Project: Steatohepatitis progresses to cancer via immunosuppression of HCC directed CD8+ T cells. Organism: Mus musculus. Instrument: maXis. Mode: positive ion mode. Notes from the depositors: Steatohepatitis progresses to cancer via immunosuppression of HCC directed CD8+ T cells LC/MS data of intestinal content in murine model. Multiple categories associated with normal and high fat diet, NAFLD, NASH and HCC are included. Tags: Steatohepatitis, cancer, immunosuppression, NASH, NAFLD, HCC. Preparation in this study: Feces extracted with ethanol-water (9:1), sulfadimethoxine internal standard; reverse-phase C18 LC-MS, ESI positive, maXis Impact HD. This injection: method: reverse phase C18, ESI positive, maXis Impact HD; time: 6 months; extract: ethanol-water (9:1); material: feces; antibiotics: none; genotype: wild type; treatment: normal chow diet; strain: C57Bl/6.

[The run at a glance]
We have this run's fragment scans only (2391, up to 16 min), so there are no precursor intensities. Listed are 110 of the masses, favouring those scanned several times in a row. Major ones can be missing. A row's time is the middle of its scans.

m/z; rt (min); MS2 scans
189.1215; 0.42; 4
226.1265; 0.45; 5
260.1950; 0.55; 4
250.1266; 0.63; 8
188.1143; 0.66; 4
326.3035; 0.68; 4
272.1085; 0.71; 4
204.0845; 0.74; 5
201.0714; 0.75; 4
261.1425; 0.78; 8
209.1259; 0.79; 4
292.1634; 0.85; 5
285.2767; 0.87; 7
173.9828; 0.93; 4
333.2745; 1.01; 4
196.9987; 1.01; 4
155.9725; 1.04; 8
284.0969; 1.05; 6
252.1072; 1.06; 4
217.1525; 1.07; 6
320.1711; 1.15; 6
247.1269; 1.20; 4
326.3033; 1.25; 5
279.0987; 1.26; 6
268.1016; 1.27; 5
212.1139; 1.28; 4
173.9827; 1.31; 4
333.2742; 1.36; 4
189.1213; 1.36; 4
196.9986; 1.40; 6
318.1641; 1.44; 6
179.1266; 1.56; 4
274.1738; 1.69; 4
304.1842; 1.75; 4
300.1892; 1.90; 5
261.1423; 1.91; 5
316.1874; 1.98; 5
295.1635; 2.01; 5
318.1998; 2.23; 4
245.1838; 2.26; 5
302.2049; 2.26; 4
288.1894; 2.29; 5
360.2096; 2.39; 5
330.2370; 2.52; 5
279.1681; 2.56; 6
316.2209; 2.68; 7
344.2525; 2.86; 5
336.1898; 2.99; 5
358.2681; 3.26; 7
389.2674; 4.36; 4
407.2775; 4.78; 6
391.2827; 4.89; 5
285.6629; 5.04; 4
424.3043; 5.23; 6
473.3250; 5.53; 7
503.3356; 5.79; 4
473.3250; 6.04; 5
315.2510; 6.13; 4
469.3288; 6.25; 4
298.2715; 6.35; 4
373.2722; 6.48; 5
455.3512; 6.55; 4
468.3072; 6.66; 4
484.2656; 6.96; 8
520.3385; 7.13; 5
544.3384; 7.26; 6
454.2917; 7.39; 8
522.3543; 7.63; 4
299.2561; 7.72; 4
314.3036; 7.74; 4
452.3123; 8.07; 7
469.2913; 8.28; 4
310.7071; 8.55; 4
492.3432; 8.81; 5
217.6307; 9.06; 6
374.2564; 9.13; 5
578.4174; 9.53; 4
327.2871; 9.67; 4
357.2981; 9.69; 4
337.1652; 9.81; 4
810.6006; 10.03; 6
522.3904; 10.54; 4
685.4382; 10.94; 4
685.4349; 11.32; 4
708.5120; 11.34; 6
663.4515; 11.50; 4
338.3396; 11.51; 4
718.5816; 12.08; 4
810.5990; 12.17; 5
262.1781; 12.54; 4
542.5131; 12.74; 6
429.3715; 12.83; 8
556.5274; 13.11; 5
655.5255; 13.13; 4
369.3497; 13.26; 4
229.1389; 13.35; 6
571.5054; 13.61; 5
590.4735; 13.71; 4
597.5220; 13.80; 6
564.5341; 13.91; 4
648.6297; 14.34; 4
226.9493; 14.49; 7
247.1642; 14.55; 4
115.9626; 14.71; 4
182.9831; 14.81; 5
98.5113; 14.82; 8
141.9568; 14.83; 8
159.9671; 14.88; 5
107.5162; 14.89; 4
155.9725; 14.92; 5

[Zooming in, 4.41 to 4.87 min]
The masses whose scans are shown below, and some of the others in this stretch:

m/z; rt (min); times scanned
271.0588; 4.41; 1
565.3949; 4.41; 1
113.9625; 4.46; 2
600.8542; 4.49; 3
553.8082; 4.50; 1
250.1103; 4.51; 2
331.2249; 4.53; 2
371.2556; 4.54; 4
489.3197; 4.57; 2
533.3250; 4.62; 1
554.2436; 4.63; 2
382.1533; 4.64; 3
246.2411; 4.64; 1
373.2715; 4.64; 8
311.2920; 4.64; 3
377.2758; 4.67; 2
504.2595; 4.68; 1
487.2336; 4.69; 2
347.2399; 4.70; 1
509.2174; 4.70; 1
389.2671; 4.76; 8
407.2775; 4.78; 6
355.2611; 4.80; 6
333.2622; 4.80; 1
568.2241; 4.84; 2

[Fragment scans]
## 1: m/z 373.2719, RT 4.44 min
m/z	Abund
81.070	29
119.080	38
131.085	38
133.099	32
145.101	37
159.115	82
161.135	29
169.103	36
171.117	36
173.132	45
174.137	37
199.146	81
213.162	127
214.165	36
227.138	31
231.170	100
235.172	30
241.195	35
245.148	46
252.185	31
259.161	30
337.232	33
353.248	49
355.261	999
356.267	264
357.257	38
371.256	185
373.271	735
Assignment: Ion formula C24H37O3+; adduct and structure open. Likely class: Steroids and steroid derivatives.
Peak formulas, by exact mass:
373.271 C24H37O3+ precursor
355.261 C24H35O2+ loss of H2O
213.162 C16H21+
199.146 C15H19+
173.132 C13H17+
159.115 C12H15+

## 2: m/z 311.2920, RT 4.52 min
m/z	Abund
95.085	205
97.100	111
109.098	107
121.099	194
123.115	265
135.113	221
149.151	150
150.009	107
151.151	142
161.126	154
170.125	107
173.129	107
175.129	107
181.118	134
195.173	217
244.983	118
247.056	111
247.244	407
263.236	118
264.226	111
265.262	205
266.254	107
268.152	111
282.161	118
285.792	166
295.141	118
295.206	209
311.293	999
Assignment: Best ion formula, uncertain: C20H39O2+.

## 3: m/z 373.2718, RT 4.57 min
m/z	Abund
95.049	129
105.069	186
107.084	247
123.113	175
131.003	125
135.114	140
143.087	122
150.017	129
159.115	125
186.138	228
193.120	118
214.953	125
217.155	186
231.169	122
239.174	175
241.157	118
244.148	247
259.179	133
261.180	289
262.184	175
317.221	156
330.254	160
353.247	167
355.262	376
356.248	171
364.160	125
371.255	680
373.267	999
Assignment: Best ion formula, uncertain: C24H37O3+.

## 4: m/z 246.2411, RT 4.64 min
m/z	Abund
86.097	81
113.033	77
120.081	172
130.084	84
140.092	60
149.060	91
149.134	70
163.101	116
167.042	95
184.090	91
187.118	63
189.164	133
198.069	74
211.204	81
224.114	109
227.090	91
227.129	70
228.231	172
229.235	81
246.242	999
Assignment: Best ion formula, uncertain: C14H32NO2+. A better scan would help confirm this.

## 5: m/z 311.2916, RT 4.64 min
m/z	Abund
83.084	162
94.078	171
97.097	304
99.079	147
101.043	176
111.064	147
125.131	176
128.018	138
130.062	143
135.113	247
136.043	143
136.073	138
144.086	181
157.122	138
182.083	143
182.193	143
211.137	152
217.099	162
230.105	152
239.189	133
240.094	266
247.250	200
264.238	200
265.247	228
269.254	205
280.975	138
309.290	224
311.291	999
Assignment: Best ion formula, uncertain: C20H39O2+. A better scan would help confirm this. Some main peaks are unassigned, so the spectrum may be mixed.

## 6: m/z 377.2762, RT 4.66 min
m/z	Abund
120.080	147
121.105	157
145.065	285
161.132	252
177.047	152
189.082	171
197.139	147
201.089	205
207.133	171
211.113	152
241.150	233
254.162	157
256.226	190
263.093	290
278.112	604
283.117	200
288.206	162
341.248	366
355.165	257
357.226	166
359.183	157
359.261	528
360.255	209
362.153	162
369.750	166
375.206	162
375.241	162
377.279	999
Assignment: Best ion formula, uncertain: C22H37N2O3+. A better scan would help confirm this. Some main peaks are unassigned, so the spectrum may be mixed.

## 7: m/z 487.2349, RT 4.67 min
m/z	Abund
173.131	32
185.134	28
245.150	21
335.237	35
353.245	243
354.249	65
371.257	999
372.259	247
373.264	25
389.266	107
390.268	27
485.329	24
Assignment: C24H39O8S+; most likely C24H38O8S as [M+H]+. No structure assigned. Likely class: Steroids and steroid derivatives.
Peak formulas, by exact mass:
389.266 C24H37O4+ loss of H2O4S
371.257 C21H39O3S+
353.245 C21H37O2S+
Chance of each structure for C24H38O8S [M+H]+:
CC(CCC(=O)O)C1CCC2C3C(OS(=O)(=O)O)CC4CC(=O)CCC4(C)C3CC(O)C12C (0.32)
CC(CCC(=O)O)C1CCC2C3C(O)CC4CC(=O)CCC4(C)C3CC(OS(=O)(=O)O)C12C (in silico) (0.04)
CC(CCC(=O)O)C1CCC2C3C(O)C=C4CC(OS(=O)(=O)O)CCC4(C)C3CC(O)C12C (in silico) (0.03)
none of these (0.61)

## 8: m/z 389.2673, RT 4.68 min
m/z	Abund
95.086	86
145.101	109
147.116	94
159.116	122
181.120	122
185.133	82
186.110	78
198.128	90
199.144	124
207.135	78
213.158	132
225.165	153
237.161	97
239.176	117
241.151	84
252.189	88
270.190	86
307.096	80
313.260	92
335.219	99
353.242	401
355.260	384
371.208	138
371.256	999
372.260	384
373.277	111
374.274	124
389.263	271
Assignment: Ion formula C24H37O4+; adduct and structure open.
Peak formulas, by exact mass:
389.263 C24H37O4+ precursor
371.256 C24H35O3+ loss of H2O
353.242 C24H33O2+ loss of 2 H2O
335.219 C20H31O4+ loss of C4H6
239.176 C18H23+
207.135 C13H19O2+
185.133 C14H17+
181.120 C11H17O2+
159.116 C12H15+
147.116 C11H15+
145.101 C11H13+
95.086 C7H11+
Chance of each structure for C24H36O4 [M+H]+:
3,12-Diketocholanic acid, CC(CCC(=O)O)C1CCC2C3CCC4CC(=O)CCC4(C)C3CC(=O)C12C (0.25)
3,11-Dioxo-5beta-cholan-24-oic Acid, CC(CCC(=O)O)C1CCC2C3CCC4CC(=O)CCC4(C)C3C(=O)CC12C (0.07)
none of these (0.68)

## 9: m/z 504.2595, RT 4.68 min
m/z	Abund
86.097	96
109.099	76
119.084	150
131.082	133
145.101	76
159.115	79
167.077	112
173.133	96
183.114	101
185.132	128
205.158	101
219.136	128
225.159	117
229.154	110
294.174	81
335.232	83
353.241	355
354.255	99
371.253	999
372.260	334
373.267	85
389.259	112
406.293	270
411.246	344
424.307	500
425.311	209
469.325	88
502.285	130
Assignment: Comes out with scan 7, and together they fit one molecule, C24H38O8S, as [M+H]+ there and [M+NH4]+ here. So this ion is probably C24H42NO8S+.
Peak formulas, by exact mass:
424.307 C24H42NO5+ loss of SO3
406.293 C24H40NO4+ loss of H2O4S
294.174 C13H28NO4S+
229.154 C16H21O+
225.159 C17H21+
219.136 C14H19O2+
185.132 C14H17+
183.114 C14H15+
159.115 C12H15+
145.101 C11H13+
119.084 C9H11+
109.099 C8H13+

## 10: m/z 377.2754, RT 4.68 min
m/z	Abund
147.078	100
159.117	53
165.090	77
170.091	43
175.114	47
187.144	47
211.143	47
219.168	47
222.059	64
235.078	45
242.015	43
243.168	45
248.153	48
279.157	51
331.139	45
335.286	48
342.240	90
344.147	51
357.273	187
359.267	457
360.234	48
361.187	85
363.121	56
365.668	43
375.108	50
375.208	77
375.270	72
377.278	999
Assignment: Best ion formula, uncertain: C22H37N2O3+. A better scan would help confirm this.
Peak formulas, by exact mass:
377.278 C22H37N2O3+ precursor
359.267 C22H35N2O2+ loss of H2O
342.240 C22H32NO2+ loss of H2O + NH3
243.168 C12H23N2O3+
219.168 C10H23N2O3+
211.143 C11H19N2O2+
187.144 C9H19N2O2+
165.090 C10H13O2+
159.117 C12H15+
147.078 C10H11O+

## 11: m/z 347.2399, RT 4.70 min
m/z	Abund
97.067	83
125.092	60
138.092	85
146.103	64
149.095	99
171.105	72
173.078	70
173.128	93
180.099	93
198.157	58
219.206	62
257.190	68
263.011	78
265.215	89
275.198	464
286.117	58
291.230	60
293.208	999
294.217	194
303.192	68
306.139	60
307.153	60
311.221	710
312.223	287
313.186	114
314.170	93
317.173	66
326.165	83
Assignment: Best ion formula, uncertain: C18H35O6+.
Peak formulas, by exact mass:
311.221 C18H31O4+ loss of 2 H2O
293.208 C18H29O3+ loss of 3 H2O
275.198 C18H27O2+
265.215 C17H29O2+
257.190 C18H25O+
173.078 C8H13O4+
149.095 C10H13O+
Chance of each structure for C18H34O6 [M+H]+:
Phloionic acid, O=C(O)CCCCCCCC(O)C(O)CCCCCCCC(=O)O (0.48)
none of these (0.52)

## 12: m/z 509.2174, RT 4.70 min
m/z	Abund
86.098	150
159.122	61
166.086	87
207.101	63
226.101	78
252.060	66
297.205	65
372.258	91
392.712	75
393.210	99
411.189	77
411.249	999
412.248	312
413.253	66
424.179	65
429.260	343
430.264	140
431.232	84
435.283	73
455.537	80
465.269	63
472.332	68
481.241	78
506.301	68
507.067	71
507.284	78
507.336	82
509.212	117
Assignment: Comes out with scan 7, and the two masses fit one molecule, C24H38O8S, as [M+H]+ there and [M+Na]+ here. Going by this scan only: Losses from the precursor: SO3 to 429.260. By mass alone: 86.098 C5H12N+. Formula: undetermined. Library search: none.

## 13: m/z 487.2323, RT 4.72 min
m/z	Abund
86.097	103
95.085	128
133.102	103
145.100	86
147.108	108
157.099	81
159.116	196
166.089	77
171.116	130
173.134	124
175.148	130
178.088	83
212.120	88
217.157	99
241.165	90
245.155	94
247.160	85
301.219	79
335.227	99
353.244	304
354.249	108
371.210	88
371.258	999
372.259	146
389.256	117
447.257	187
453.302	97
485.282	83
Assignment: Losses from the precursor: H3PO4 to 389.256. By mass alone: 86.097 C5H12N+. Formula: undetermined. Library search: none.

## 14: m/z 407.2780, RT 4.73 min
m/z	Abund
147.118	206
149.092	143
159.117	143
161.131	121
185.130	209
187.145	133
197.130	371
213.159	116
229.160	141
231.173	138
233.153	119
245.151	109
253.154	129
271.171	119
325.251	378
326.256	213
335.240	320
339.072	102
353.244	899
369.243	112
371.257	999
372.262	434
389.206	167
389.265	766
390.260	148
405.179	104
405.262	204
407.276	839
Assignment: C24H39O5+; most likely C24H38O5 as [M+H]+. No structure assigned.
Peak formulas, by exact mass:
407.276 C24H39O5+ precursor
389.265 C24H37O4+ loss of H2O
371.257 C24H35O3+ loss of 2 H2O
353.244 C24H33O2+ loss of 3 H2O
325.251 C23H33O+
245.151 C16H21O2+
233.153 C15H21O2+
231.173 C16H23O+
197.130 C15H17+
187.145 C14H19+
185.130 C14H17+
161.131 C12H17+
159.117 C12H15+
Chance of each structure for C24H38O5 [M+H]+:
3-alpha-7-beta-12-keto, CC(CCC(=O)O)C1CCC2C3C(O)CC4CC(O)CCC4(C)C3CC(=O)C12C (0.21)
3alpha,12beta-Dihydroxy-11-oxo-5beta-cholan-24-oic Acid, CC(CCC(=O)O)C1CCC2C3CCC4CC(O)CCC4(C)C3C(=O)C(O)C12C (0.12)
3alpha,9alpha-Dihydroxy-11-oxo-5beta-cholan-24-oic Acid, CC(CCC(=O)O)C1CCC2C3CCC4CC(O)CCC4(C)C3(O)C(=O)CC12C (0.08)
CC(CCC(=O)O)C1CC(=O)C2C3CCC4CC(O)CCC4(C)C3CC(O)C12C (0.05)
CC(CCC(=O)O)C1CCC2C3C(O)CC4CC(O)CCC4(C)C3C(=O)CC12C (0.04)
none of these (0.50)

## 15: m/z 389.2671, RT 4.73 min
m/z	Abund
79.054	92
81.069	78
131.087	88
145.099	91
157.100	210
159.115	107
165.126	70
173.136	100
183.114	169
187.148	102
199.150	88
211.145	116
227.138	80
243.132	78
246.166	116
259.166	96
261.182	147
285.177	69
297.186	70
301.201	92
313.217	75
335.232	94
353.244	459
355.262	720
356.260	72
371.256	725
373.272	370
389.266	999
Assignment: Appears at about the same time as scan 14, and the two masses fit one molecule, C24H38O5, as [M+H]+ there and [M+H-H2O]+ here. That would make the ion C24H37O4+.
Peak formulas, by exact mass:
389.266 C24H37O4+ precursor
371.256 C24H35O3+ loss of H2O
353.244 C24H33O2+ loss of 2 H2O
335.232 C24H31O+ loss of 3 H2O
313.217 C21H29O2+ loss of C3H8O2
261.182 C17H25O2+
259.166 C17H23O2+
211.145 C16H19+
187.148 C14H19+
183.114 C14H15+
165.126 C11H17O+
159.115 C12H15+
157.100 C12H13+
145.099 C11H13+
81.069 C6H9+
79.054 C6H7+

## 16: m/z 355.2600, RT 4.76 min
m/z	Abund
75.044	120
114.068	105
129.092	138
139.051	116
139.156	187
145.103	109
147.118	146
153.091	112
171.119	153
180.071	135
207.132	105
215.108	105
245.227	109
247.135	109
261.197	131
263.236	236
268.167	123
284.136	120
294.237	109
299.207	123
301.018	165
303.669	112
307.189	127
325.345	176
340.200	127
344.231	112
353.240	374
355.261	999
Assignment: Ion formula C24H35O2+; adduct and structure open. A better scan would help confirm this. Some main peaks are unassigned, so the spectrum may be mixed.

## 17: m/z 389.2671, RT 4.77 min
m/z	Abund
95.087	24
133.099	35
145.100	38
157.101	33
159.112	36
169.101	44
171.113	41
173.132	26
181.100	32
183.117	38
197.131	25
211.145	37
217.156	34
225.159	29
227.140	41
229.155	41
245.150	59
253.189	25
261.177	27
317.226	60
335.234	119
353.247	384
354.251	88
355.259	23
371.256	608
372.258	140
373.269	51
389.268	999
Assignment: Appears at about the same time as scan 14, and the two masses fit one molecule, C24H38O5, as [M+H]+ there and [M+H-H2O]+ here. The ion is then C24H37O4+.
Peak formulas, by exact mass:
389.268 C24H37O4+ precursor
371.256 C24H35O3+ loss of H2O
353.247 C24H33O2+ loss of 2 H2O
335.234 C24H31O+ loss of 3 H2O
317.226 C24H29+
245.150 C16H21O2+
229.155 C16H21O+
227.140 C16H19O+
225.159 C17H21+
217.156 C15H21O+
211.145 C16H19+
197.131 C15H17+
183.117 C14H15+
181.100 C14H13+
173.132 C13H17+
169.101 C13H13+
157.101 C12H13+
145.100 C11H13+
133.099 C10H13+

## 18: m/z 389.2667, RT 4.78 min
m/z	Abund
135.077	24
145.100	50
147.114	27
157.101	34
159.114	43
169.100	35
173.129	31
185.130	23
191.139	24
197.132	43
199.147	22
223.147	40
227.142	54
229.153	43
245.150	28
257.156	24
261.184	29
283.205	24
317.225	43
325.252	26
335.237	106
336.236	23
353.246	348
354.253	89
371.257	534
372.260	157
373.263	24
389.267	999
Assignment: Elutes with scan 14, and the two masses fit one molecule, C24H38O5, as [M+H]+ there and [M+H-H2O]+ here. The ion is then C24H37O4+.
Peak formulas, by exact mass:
389.267 C24H37O4+ precursor
371.257 C24H35O3+ loss of H2O
353.246 C24H33O2+ loss of 2 H2O
335.237 C24H31O+ loss of 3 H2O
325.252 C23H33O+ loss of CH2O2 + H2O
317.225 C24H29+
283.205 C20H27O+
261.184 C17H25O2+
245.150 C16H21O2+
227.142 C16H19O+
199.147 C15H19+
197.132 C15H17+
185.130 C14H17+
173.129 C13H17+
169.100 C13H13+
159.114 C12H15+
157.101 C12H13+
147.114 C11H15+
145.100 C11H13+

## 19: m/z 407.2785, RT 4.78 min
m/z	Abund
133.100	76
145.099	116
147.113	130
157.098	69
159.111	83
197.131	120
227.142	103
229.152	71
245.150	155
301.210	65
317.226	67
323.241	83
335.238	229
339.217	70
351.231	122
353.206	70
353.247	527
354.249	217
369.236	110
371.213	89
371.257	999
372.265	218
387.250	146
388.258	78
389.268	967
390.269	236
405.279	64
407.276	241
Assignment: Ion formula C24H39O5+; adduct and structure open.
Peak formulas, by exact mass:
407.276 C24H39O5+ precursor
389.268 C24H37O4+ loss of H2O
371.257 C24H35O3+ loss of 2 H2O
353.247 C24H33O2+ loss of 3 H2O
339.217 C19H31O5+ loss of C5H8
335.238 C24H31O+
245.150 C16H21O2+
197.131 C15H17+
157.098 C12H13+
145.099 C11H13+
133.100 C10H13+

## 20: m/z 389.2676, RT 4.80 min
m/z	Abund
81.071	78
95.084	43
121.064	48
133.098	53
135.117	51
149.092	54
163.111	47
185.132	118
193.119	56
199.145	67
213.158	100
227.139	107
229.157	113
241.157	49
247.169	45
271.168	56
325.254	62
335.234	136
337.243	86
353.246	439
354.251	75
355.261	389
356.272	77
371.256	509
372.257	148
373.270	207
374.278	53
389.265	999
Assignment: Appears at about the same time as scan 14, and together they fit one molecule, C24H38O5, as [M+H]+ there and [M+H-H2O]+ here. So this ion is probably C24H37O4+.
Peak formulas, by exact mass:
389.265 C24H37O4+ precursor
371.256 C24H35O3+ loss of H2O
353.246 C24H33O2+ loss of 2 H2O
335.234 C24H31O+ loss of 3 H2O
325.254 C23H33O+ loss of CH2O2 + H2O
271.168 C18H23O2+
247.169 C16H23O2+
241.157 C17H21O+
229.157 C16H21O+
227.139 C16H19O+
199.145 C15H19+
193.119 C12H17O2+
185.132 C14H17+
163.111 C11H15O+
135.117 C10H15+
121.064 C8H9O+
95.084 C7H11+
81.071 C6H9+

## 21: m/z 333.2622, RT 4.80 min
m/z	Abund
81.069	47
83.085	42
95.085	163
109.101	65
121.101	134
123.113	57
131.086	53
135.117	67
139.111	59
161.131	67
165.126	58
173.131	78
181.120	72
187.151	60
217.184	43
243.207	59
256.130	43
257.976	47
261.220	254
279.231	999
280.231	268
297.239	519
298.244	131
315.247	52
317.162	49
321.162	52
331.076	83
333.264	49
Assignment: C18H37O5+; most likely C18H36O5 as [M+H]+. No structure assigned.
Peak formulas, by exact mass:
333.264 C18H37O5+ precursor
315.247 C18H35O4+ loss of H2O
297.239 C18H33O3+ loss of 2 H2O
279.231 C18H31O2+ loss of 3 H2O
261.220 C18H29O+
243.207 C18H27+
181.120 C11H17O2+
173.131 C13H17+
165.126 C11H17O+
161.131 C12H17+
139.111 C9H15O+
135.117 C10H15+
131.086 C10H11+
121.101 C9H13+
109.101 C8H13+
95.085 C7H11+
83.085 C6H11+
81.069 C6H9+

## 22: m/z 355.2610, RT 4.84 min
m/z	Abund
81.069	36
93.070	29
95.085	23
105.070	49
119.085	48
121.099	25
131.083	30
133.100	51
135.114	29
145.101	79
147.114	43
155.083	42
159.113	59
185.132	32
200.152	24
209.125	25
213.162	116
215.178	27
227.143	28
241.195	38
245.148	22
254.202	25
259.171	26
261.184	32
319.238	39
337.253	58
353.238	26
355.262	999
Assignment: Ion formula C24H35O2+; adduct and structure open. Possibly formed in the source.
Peak formulas, by exact mass:
355.262 C24H35O2+ precursor
337.253 C24H33O+ loss of H2O
319.238 C24H31+ loss of 2 H2O
261.184 C17H25O2+ loss of C7H10
241.195 C18H25+
227.143 C16H19O+
215.178 C16H23+
213.162 C16H21+
185.132 C14H17+
155.083 C12H11+
147.114 C11H15+
145.101 C11H13+
133.100 C10H13+
131.083 C10H11+
121.099 C9H13+
119.085 C9H11+
105.070 C8H9+
95.085 C7H11+
93.070 C7H9+
81.069 C6H9+

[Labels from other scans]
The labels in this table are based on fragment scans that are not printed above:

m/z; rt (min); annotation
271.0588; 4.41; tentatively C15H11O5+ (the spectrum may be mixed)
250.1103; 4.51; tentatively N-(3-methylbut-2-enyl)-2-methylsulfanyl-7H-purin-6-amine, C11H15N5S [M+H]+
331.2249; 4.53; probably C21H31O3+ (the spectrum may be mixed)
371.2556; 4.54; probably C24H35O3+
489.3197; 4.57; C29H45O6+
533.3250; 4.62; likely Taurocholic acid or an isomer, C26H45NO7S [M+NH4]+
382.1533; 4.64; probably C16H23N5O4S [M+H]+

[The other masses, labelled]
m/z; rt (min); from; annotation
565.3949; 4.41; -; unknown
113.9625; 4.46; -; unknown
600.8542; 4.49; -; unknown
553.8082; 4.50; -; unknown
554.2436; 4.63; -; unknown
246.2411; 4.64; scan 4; tentatively C14H32NO2+
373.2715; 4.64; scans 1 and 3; C24H37O3+
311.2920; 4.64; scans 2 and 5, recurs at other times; tentatively C20H39O2+ (perhaps background, or a peak's tail)
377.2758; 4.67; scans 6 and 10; tentatively C22H37N2O3+ (the spectrum may be mixed)
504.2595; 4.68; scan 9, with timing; probably [M+NH4]+ of the molecule that gives 487.2336 (C24H38O8S)
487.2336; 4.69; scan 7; probably C24H38O8S [M+H]+
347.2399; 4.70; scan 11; tentatively C18H35O6+
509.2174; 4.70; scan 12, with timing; probably [M+Na]+ of the molecule that gives 487.2336 (C24H38O8S)
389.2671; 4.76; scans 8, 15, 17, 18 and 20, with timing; probably [M+H-H2O]+ of the molecule that gives 407.2775 (C24H38O5)
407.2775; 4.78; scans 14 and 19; probably C24H38O5 [M+H]+
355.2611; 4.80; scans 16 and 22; probably C24H35O2+ (the spectrum may be mixed)
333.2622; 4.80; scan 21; probably C18H36O5 [M+H]+
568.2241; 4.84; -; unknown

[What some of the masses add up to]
- At 4.69 min, 3 masses probably come from one molecule, C24H38O8S: 487.2336 [M+H]+, 509.2174 [M+Na]+ and 504.2595 [M+NH4]+.
- At 4.78 min, 2 masses probably come from one molecule, C24H38O5: 407.2775 [M+H]+ and 389.2671 [M+H-H2O]+.